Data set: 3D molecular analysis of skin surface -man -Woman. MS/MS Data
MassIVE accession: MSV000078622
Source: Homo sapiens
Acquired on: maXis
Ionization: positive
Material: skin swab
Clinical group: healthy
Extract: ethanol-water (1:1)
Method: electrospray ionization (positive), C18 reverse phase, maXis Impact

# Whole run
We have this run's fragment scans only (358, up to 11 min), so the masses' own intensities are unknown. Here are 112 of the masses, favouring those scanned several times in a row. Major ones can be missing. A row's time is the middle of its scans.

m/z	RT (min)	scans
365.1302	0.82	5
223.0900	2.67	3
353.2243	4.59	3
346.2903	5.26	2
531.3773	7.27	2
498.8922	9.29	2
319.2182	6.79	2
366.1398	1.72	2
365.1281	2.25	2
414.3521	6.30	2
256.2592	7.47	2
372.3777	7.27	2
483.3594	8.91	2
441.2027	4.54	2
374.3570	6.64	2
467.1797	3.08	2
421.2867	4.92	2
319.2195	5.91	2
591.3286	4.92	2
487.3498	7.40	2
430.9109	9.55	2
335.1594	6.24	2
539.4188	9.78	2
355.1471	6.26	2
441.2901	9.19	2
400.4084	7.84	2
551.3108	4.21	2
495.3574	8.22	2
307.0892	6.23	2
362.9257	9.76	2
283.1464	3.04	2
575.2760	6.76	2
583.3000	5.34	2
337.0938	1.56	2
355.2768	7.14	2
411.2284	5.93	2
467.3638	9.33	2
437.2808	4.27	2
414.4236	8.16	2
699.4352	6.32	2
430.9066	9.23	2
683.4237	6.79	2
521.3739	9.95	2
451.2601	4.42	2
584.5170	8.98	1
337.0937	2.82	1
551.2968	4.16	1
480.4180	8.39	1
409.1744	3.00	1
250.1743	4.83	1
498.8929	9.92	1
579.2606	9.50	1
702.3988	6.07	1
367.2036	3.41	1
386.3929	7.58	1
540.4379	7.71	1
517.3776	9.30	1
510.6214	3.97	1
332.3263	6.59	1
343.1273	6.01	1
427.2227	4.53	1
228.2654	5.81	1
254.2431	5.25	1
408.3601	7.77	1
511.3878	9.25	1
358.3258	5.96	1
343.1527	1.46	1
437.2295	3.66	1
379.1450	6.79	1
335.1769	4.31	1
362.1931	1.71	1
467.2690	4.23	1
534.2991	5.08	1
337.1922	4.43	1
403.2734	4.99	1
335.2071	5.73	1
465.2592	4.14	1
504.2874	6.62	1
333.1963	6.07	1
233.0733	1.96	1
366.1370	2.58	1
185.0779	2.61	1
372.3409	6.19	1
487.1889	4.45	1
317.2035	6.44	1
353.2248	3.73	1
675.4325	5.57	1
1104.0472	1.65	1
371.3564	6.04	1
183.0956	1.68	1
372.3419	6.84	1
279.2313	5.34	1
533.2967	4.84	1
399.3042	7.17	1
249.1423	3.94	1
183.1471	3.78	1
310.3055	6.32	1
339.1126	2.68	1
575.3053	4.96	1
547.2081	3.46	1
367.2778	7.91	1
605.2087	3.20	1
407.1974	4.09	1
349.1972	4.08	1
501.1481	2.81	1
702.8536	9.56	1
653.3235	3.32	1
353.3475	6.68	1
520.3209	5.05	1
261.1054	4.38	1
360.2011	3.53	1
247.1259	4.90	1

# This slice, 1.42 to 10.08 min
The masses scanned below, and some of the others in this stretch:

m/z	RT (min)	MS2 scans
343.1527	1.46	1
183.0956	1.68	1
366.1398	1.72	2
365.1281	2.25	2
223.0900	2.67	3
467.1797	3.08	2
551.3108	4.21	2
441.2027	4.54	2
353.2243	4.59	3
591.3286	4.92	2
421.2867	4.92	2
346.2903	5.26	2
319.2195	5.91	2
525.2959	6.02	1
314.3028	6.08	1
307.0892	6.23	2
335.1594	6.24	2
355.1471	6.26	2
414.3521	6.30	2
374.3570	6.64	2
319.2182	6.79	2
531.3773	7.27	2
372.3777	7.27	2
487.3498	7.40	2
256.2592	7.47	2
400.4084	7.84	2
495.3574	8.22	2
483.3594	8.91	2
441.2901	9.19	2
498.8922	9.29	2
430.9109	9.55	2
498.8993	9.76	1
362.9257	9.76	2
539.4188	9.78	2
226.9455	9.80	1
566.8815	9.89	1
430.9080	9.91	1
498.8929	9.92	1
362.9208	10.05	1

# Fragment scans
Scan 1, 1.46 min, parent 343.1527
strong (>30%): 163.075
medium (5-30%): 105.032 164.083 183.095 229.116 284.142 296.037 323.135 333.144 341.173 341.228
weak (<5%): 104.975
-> [M+H]+ of C20H22O5; best candidate, uncertain: Di(propylene glycol) dibenzoate, CC(COCC(C)OC(=O)c1ccccc1)OC(=O)c1ccccc1. This scan alone may not settle the call. Confidence 0.52.
Fragment ions:
- 105.032 = C7H5O+
- 163.075 = C10H11O2+
Chance of each structure for C20H22O5 [M+H]+:
- Di(propylene glycol) dibenzoate, CC(COCC(C)OC(=O)c1ccccc1)OC(=O)c1ccccc1: 0.52
- 2-(2-benzoyloxypropoxy)propyl benzoate, CC(COC(=O)c1ccccc1)OCC(C)OC(=O)c1ccccc1: 0.16
- 3-(3-benzoyloxypropoxy)propyl benzoate, O=C(OCCCOCCCOC(=O)c1ccccc1)c1ccccc1: 0.06
- 3-(2-benzoyloxypropoxy)propyl benzoate, CC(COCCCOC(=O)c1ccccc1)OC(=O)c1ccccc1: 0.03
- other: 0.23

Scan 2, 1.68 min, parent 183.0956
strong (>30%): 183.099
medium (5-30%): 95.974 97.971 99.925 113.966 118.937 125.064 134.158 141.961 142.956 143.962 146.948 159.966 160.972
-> Reads as inorganic or metal-containing ion. This scan alone may not settle the call. Confidence 0.62.

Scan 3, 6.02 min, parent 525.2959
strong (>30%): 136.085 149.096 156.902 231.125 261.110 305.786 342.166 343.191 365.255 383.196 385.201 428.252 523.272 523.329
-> Ion formula probably C26H47NaO7P+. Another ion of the same compound would help confirm this.

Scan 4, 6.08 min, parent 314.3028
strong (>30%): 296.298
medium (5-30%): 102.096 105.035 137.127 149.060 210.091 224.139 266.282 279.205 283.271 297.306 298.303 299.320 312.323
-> Ion formula probably C19H40NO2+. This scan alone may not settle the call. Some main peaks are unassigned, so the spectrum may be mixed.

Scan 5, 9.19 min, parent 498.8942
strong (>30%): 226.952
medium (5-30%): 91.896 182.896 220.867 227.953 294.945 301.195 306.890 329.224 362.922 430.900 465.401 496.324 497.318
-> Reads as inorganic or metal-containing ion. Confidence 0.65.

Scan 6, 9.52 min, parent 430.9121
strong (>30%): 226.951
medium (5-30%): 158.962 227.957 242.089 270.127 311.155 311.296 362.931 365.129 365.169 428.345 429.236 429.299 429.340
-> Reads as salt cluster ion. This scan alone may not settle the call. Confidence 0.61.

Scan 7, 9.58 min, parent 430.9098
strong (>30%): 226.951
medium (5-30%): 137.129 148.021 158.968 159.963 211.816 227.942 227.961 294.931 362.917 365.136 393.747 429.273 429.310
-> Reads as salt cluster ion. This scan alone may not settle the call. Confidence 0.71.

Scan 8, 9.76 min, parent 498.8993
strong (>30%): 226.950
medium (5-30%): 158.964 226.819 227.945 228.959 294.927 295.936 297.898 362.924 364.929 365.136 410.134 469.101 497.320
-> Reads as salt cluster ion. Confidence 0.65.

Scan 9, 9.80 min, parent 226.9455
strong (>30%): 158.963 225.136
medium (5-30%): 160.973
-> Reads as inorganic or metal-containing ion. This scan alone may not settle the call. Confidence 0.78.

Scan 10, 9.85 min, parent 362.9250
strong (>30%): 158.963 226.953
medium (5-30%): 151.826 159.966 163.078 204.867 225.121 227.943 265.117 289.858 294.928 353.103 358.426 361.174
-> Reads as salt cluster ion. This scan alone may not settle the call. Confidence 0.74.

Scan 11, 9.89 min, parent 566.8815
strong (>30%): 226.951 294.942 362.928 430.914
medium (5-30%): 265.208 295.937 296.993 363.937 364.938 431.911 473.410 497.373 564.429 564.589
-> Reads as inorganic or metal-containing ion. Confidence 0.65.

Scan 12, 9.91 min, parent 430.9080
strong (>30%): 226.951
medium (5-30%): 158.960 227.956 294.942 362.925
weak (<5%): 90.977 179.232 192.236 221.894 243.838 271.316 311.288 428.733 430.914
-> Reads as inorganic or metal-containing ion. Confidence 0.80.

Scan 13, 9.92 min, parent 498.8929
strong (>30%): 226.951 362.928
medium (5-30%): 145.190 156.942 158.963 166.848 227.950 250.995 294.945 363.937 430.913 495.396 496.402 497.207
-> Reads as inorganic or metal-containing ion. Confidence 0.65.

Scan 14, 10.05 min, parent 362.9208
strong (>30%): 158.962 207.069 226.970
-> Reads as inorganic or metal-containing ion. This scan alone may not settle the call. Confidence 0.77.

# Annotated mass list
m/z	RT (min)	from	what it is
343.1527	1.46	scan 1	tentatively Di(propylene glycol) dibenzoate, C20H22O5 [M+H]+, usually a lab contaminant
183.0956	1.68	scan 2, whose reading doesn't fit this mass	unassigned
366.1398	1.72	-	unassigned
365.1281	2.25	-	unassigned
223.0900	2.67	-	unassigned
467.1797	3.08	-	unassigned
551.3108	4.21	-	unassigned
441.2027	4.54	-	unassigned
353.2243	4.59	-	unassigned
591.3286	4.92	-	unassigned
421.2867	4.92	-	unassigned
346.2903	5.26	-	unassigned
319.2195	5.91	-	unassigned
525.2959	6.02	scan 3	tentatively C26H47NaO7P+
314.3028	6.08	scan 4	tentatively C19H40NO2+ (the spectrum may be mixed)
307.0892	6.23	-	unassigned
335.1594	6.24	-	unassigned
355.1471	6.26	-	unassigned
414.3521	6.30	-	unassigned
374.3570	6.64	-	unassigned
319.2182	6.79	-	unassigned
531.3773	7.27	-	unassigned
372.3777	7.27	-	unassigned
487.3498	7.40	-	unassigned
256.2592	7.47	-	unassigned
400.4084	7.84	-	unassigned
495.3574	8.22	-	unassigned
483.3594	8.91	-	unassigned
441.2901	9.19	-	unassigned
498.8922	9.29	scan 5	probably an inorganic or metal-containing ion
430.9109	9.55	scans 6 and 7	probably a salt cluster ion
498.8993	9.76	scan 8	probably a salt cluster ion
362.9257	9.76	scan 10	probably a salt cluster ion
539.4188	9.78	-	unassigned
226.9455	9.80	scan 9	probably an inorganic or metal-containing ion
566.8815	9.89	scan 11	probably an inorganic or metal-containing ion
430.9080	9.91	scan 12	probably an inorganic or metal-containing ion
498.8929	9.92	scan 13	probably an inorganic or metal-containing ion
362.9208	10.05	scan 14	probably an inorganic or metal-containing ion